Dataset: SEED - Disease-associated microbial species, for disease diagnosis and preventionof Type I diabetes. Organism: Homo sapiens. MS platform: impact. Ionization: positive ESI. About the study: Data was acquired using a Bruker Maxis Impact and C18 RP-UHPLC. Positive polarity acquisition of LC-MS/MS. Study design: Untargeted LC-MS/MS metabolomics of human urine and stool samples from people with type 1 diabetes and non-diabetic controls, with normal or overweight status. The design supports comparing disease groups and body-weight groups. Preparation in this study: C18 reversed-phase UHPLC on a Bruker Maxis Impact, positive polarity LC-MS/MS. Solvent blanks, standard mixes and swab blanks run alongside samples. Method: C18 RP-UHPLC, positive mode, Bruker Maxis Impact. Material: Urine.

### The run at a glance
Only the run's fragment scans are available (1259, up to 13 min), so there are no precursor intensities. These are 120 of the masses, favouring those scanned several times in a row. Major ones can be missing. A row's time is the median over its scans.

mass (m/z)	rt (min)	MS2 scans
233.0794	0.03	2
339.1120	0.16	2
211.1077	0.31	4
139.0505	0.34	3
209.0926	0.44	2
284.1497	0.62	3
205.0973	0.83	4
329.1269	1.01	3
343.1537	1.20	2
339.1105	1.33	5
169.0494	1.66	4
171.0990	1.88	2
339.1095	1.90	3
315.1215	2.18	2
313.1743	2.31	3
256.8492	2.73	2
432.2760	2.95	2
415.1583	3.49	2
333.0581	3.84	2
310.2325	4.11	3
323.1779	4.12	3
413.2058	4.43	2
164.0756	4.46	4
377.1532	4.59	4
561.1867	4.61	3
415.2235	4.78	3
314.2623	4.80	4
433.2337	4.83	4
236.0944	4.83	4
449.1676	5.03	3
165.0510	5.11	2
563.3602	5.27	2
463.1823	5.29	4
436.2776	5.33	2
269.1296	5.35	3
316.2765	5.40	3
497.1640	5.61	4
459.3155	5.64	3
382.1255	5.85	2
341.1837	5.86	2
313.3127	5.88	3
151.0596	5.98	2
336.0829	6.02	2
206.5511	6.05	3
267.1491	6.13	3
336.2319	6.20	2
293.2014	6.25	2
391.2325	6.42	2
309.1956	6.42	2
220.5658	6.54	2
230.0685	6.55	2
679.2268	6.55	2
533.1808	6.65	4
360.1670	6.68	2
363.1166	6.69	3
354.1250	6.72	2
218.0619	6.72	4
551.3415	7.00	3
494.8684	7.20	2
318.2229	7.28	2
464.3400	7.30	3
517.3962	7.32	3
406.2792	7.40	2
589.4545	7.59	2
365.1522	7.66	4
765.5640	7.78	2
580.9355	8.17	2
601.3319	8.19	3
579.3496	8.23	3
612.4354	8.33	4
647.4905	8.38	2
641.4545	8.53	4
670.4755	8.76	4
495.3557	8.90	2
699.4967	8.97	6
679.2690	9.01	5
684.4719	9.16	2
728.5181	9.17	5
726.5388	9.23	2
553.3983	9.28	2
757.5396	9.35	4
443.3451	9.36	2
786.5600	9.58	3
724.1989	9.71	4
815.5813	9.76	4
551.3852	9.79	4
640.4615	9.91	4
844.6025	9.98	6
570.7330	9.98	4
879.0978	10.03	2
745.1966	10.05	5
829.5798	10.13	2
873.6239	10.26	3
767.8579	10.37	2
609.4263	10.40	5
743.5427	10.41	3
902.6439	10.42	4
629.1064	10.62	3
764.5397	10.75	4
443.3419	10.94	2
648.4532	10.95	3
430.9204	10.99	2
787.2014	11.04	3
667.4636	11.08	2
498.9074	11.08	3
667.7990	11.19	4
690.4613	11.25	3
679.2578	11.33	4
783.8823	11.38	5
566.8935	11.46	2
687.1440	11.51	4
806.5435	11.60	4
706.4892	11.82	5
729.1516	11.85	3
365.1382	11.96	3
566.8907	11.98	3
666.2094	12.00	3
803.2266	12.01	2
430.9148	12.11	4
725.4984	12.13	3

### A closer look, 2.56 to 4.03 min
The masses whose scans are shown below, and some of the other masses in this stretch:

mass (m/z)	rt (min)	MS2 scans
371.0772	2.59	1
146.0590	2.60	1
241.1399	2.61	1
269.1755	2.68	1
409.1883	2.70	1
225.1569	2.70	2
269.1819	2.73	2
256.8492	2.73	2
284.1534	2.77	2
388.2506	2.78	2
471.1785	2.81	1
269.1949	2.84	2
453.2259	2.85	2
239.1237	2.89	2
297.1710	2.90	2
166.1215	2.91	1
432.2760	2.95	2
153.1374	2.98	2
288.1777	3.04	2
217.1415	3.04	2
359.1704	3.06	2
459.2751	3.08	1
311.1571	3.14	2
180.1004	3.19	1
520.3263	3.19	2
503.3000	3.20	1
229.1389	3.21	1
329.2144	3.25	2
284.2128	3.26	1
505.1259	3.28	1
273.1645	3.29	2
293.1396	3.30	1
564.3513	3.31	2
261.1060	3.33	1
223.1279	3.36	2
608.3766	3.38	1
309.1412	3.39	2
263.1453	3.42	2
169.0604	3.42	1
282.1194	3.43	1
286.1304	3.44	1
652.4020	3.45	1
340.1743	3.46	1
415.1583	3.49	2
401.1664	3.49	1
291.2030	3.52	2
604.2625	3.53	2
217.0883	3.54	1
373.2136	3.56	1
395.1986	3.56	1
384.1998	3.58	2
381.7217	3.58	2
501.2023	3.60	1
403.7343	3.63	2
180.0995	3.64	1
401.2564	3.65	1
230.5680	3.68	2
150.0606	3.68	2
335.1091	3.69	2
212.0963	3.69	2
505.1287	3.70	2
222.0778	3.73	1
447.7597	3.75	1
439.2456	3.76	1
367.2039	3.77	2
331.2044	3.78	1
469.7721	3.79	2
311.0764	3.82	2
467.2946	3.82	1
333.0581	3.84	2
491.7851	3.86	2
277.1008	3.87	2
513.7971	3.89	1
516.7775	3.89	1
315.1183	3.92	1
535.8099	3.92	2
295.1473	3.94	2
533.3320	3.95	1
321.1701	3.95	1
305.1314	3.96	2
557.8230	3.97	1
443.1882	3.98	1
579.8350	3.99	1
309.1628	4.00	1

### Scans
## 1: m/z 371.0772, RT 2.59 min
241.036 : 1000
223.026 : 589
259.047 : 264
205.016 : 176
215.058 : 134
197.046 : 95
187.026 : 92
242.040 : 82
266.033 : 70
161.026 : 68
Reads as metal adduct ion. (p = 0.77)

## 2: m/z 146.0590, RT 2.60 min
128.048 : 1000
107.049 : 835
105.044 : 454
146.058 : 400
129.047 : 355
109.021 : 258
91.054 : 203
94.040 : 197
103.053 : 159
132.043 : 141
Ion formula probably C9H8NO+. Possibly formed in the source. (p = 0.84).
Assigned peaks:
91.054 C7H7+ (C2HNO lost)
103.053 C8H7+ (HNCO lost)
107.049 C7H7O+ (C2HN lost)
128.048 C9H6N+ (H2O lost)
132.043 C8H6NO+ (CH2 lost)
146.058 C9H8NO+ (precursor)

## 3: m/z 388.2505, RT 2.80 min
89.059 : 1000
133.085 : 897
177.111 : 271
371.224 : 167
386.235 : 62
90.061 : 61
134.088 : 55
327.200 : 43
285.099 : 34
Likely Octaethylene glycol, OCCOCCOCCOCCOCCOCCOCCOCCO (C16H34O9, [M+NH4]+). (p = 0.88). Class: Organooxygen compounds.
Assigned peaks:
89.059 C4H9O2+ (*CCOCCO)
133.085 C6H13O3+ (*CCOCCOCCO)
177.111 C8H17O4+ (*CCOCCOCCOCCO)
327.200 C14H31O8+ (*OCCOCCOCCOCCOCCOCCOCCO)
371.224 C16H35O9+ (NH3 lost)
Chance of each structure for C16H34O9 [M+NH4]+:
Octaethylene glycol, OCCOCCOCCOCCOCCOCCOCCOCCO (88%)
something else (12%)

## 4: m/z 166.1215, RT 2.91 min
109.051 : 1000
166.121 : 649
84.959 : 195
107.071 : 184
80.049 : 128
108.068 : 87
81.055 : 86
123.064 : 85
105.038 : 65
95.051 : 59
Ion formula C10H16NO+; adduct and structure open. (p = 1.00).
Assigned peaks:
80.049 C5H6N+ (C5H10O lost)
95.051 C6H7O+ (C4H9N lost)
166.121 C10H16NO+ (precursor)

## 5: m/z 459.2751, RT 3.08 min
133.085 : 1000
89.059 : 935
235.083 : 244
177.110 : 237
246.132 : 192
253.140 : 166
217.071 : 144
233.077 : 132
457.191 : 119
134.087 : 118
Likely decaethylene glycol, OCCOCCOCCOCCOCCOCCOCCOCCOCCOCCO (C20H42O11, [M+H]+). This scan alone may not settle the call. (p = 0.76).
Assigned peaks:
89.059 C4H9O2+ (*CCOCCO)
133.085 C6H13O3+ (*CCOCCOCCO)
217.071 C9H13O6+
235.083 C9H15O7+
Chance of each structure for C20H42O11 [M+H]+:
decaethylene glycol, OCCOCCOCCOCCOCCOCCOCCOCCOCCOCCO (76%)
something else (24%)

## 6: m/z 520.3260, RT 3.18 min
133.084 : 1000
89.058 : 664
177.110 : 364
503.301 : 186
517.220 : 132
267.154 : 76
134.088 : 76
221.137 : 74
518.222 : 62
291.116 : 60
Precursor loses NH3 to 503.301. By mass alone: 89.058 C4H9O2+. No confident formula. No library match.

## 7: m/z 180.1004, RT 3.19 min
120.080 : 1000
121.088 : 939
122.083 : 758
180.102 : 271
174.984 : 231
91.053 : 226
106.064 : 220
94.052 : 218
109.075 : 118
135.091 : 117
Ion C10H14NO2+, likely [M+H]+ of C10H13NO2; structure open. (p = 0.71).
Assigned peaks:
91.053 C7H7+ (C3H7NO2 lost)
106.064 C7H8N+ (C3H6O2 lost)
120.080 C8H10N+ (C2H4O2 lost)
180.102 C10H14NO2+ (precursor)

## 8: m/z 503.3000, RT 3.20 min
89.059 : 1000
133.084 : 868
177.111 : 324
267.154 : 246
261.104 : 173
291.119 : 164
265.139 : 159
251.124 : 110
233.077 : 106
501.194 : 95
By mass alone: 89.059 C4H9O2+. No confident formula. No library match.

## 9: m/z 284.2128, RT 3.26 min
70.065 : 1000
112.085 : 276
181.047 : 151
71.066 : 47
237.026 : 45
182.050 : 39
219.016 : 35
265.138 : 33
By mass alone: 70.065 C4H8N+. Tentative formulas, best first: C18H26N3+ 0.13. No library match.

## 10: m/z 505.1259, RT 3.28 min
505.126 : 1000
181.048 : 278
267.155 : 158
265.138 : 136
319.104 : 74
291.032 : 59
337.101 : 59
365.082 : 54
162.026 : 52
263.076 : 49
Ion C22H26NaO12+, likely [M+Na]+ of C22H26O12; structure open. (p = 0.85).
Assigned peaks:
337.101 C18H18NaO5+
365.082 C15H18NaO9+
Chance of each structure for C22H26O12 [M+Na]+:
4-Hydroxy-2-methoxyphenol 1-O-(6-O-syringoyl)glucoside, COc1cc(O)ccc1OC1OC(COC(=O)c2cc(OC)c(O)c(OC)c2)C(O)C(O)C1O (18%)
COc1cc(OC2OC(COC(=O)c3cc(OC)c(O)c(OC)c3)C(O)C(O)C2O)ccc1O (7%)
something else (75%)

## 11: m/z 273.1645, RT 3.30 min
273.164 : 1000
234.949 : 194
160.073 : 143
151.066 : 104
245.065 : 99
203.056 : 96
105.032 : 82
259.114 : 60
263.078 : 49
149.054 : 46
No confident formula. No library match.

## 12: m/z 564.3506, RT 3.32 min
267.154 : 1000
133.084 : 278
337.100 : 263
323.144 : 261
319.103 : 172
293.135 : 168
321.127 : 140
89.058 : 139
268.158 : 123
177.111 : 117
By mass alone: 89.058 C4H9O2+. Tentative formulas, best first: C26H50N3O10+ 0.11. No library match.

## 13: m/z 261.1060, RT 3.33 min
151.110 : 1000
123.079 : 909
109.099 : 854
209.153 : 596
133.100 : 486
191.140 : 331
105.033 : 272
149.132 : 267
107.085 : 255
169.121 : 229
Tentative formulas, best first: C14H17N2OS+ 0.34; C15H18O2P+ 0.14. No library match.

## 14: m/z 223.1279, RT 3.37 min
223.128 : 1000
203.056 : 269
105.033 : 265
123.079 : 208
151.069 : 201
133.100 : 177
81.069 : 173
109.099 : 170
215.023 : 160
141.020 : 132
Ion formula probably C11H20NaO3+.

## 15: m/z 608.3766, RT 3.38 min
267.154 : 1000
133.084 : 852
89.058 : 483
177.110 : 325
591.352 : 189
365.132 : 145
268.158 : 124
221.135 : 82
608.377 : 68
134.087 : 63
Precursor loses NH3 to 591.352. By mass alone: 89.058 C4H9O2+. No confident formula. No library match.

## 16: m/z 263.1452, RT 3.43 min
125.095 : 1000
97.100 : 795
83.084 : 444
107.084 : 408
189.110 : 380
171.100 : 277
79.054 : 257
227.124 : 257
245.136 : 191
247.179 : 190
Precursor loses H2O to 245.136, 2 H2O to 227.124. By mass alone: 97.100 C7H13+, 83.084 C6H11+. Tentative formulas, best first: C16H23OS+ 0.15. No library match.

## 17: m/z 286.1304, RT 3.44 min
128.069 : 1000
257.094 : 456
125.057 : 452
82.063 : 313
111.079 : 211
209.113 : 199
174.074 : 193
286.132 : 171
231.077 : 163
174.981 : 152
No confident formula. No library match.

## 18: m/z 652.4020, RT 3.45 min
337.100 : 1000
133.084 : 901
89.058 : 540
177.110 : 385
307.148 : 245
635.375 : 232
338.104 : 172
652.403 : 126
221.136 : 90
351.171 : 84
Precursor loses NH3 to 635.375. By mass alone: 89.058 C4H9O2+. Tentative formulas, best first: C35H58NO10+ 0.22. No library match.

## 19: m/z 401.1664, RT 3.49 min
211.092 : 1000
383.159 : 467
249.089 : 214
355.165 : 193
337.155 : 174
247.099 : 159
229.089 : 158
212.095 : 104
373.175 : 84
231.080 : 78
Tentative formulas, best first: C22H23F2N2O3+ 0.90. If right, neutral C22H22F2N2O3, [M+H]+. Assuming C22H23F2N2O3+: assigned ions: 383.159 C22H21F2N2O2+, 373.175 C21H23F2N2O2+, 355.165 C21H21F2N2O+, 249.089 C17H13O2+. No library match.

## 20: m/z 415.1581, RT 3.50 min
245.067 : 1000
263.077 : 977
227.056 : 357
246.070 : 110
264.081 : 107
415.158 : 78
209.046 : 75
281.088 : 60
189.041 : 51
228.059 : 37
No confident formula. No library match.

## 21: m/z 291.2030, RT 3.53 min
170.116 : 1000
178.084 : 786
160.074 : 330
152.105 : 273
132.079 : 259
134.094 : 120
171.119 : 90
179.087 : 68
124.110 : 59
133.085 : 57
Tentative formulas, best first: C12H27N4O4+ 0.10. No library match.

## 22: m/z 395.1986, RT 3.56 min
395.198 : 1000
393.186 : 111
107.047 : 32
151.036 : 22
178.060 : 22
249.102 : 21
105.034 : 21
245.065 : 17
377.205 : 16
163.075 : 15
No confident formula. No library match.

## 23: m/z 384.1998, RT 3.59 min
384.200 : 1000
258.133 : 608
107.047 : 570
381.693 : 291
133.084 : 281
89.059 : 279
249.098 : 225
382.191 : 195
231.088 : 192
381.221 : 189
By mass alone: 89.059 C4H9O2+. No confident formula. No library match.

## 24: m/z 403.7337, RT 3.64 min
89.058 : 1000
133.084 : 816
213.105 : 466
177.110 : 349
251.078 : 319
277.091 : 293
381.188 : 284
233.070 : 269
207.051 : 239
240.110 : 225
By mass alone: 89.058 C4H9O2+. No confident formula. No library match.

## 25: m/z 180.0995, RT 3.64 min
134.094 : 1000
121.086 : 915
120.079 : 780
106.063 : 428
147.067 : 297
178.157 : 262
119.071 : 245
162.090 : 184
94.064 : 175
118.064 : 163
Precursor loses H2O to 162.090, CH2O2 to 134.094, C2H4O2 to 120.079. Tentative formulas, best first: C8H15NNaO2+ 0.09. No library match.

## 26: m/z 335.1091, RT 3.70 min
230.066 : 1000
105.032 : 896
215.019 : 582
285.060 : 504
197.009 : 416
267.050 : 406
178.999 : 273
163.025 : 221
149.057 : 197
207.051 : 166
Reads as metal adduct ion. (p = 0.52)

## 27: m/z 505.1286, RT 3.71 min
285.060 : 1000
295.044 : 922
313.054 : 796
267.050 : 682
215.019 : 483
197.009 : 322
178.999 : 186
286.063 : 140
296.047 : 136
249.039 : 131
Tentative formulas, best first: C19H25N2O14+ 0.27. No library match.

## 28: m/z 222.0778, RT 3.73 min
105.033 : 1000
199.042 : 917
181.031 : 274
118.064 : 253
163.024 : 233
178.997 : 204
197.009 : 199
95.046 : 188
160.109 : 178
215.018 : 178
No confident formula. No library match.

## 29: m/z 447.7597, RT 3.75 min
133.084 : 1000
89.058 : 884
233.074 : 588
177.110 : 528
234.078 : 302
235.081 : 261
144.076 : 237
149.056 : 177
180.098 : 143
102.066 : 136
By mass alone: 89.058 C4H9O2+. No confident formula. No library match.

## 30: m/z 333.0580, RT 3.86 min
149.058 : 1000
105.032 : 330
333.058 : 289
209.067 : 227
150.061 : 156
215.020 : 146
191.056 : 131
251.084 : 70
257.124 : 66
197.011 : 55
Tentative formulas, best first: C10H14N4O7P+ 0.08. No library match.

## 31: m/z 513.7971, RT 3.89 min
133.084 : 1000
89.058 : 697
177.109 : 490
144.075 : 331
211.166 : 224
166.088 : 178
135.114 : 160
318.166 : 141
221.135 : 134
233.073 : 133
By mass alone: 144.075 C5H10N3O2+, 89.058 C4H9O2+. No confident formula. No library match.

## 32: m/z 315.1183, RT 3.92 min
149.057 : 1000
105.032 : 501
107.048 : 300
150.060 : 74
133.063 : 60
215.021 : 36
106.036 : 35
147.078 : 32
Tentative formulas, best first: C13H19N2O7+ 0.25. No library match.

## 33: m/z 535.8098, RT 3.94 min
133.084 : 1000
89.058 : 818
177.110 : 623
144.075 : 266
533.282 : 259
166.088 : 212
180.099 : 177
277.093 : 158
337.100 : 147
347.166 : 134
By mass alone: 144.075 C5H10N3O2+, 89.058 C4H9O2+. No confident formula. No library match.

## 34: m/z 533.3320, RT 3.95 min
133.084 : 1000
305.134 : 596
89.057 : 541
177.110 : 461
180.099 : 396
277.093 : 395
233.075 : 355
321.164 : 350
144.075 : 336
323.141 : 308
Ion formula probably C27H49O10+. This spectrum alone may not be enough to confirm it. Much of the strong signal is not assigned to this ion.

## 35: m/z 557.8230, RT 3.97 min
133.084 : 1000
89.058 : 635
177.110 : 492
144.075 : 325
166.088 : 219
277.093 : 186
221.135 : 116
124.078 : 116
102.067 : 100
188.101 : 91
By mass alone: 144.075 C5H10N3O2+, 89.058 C4H9O2+. No confident formula. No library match.

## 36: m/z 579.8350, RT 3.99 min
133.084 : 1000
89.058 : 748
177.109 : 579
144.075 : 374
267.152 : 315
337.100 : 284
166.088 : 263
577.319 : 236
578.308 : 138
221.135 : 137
By mass alone: 89.058 C4H9O2+. No confident formula. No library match.

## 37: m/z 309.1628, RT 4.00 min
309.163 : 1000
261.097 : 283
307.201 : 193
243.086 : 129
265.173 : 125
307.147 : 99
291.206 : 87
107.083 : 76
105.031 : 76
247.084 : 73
Precursor loses CO2 to 265.173. No confident formula. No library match.

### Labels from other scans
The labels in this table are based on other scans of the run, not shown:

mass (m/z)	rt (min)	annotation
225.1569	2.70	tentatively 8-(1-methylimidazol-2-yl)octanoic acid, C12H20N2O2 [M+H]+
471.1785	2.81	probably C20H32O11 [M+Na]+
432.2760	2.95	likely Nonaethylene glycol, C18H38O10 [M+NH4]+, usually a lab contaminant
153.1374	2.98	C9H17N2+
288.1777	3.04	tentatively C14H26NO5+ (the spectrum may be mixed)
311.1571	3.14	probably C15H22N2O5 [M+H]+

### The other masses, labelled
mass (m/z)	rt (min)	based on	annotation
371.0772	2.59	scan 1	probably a metal adduct ion
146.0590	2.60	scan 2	tentatively C9H8NO+
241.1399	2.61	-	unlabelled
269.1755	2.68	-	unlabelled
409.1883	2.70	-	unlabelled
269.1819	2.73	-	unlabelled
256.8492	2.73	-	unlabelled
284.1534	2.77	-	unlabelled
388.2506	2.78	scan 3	likely Octaethylene glycol, C16H34O9 [M+NH4]+, usually a lab contaminant
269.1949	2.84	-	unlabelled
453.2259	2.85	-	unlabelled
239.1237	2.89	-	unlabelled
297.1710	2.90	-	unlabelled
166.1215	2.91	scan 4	C10H16NO+
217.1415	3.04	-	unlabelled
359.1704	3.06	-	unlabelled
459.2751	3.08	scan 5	likely decaethylene glycol, C20H42O11 [M+H]+, usually a lab contaminant
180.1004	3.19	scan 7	probably C10H13NO2 [M+H]+
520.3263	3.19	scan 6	unlabelled
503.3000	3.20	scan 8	unlabelled
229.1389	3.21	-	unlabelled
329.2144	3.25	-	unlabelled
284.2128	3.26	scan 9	unlabelled
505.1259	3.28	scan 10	probably C22H26O12 [M+Na]+
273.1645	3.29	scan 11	unlabelled
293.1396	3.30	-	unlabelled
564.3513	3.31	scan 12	unlabelled
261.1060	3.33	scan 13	unlabelled
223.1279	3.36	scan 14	tentatively C11H20NaO3+
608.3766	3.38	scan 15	unlabelled
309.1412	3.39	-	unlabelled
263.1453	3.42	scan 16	unlabelled
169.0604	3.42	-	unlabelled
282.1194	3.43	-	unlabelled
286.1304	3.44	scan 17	unlabelled
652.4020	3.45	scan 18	unlabelled
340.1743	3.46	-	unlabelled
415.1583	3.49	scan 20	unlabelled
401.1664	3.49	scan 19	unlabelled
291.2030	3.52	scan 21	unlabelled
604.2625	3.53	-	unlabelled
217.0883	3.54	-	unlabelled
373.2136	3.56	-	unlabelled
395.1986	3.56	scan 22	unlabelled
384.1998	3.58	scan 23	unlabelled
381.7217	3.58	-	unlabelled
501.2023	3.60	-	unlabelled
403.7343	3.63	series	probably a PEG-type polymer or detergent, in a series with steps of C2H4O
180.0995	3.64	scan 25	unlabelled
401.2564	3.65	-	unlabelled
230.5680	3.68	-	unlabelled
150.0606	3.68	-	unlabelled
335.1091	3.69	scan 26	probably a metal adduct ion
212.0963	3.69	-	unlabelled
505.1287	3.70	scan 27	unlabelled
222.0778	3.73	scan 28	unlabelled
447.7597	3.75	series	probably a PEG-type polymer or detergent, in a series with steps of C2H4O
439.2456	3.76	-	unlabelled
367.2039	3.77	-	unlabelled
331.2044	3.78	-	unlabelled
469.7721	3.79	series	probably a PEG-type polymer or detergent, in a series with steps of C2H4O
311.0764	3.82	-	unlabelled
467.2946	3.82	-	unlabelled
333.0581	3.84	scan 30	unlabelled
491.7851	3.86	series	probably a PEG-type polymer or detergent, in a series with steps of C2H4O
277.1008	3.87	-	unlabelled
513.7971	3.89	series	probably a PEG-type polymer or detergent, in a series with steps of C2H4O
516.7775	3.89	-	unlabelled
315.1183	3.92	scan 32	unlabelled
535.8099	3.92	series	probably a PEG-type polymer or detergent, in a series with steps of C2H4O
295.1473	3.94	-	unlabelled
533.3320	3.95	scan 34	tentatively C27H49O10+ (the spectrum may be mixed)
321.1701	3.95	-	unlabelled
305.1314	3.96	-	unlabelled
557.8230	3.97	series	probably a PEG-type polymer or detergent, in a series with steps of C2H4O
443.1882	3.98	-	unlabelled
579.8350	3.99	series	probably a PEG-type polymer or detergent, in a series with steps of C2H4O
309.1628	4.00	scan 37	unlabelled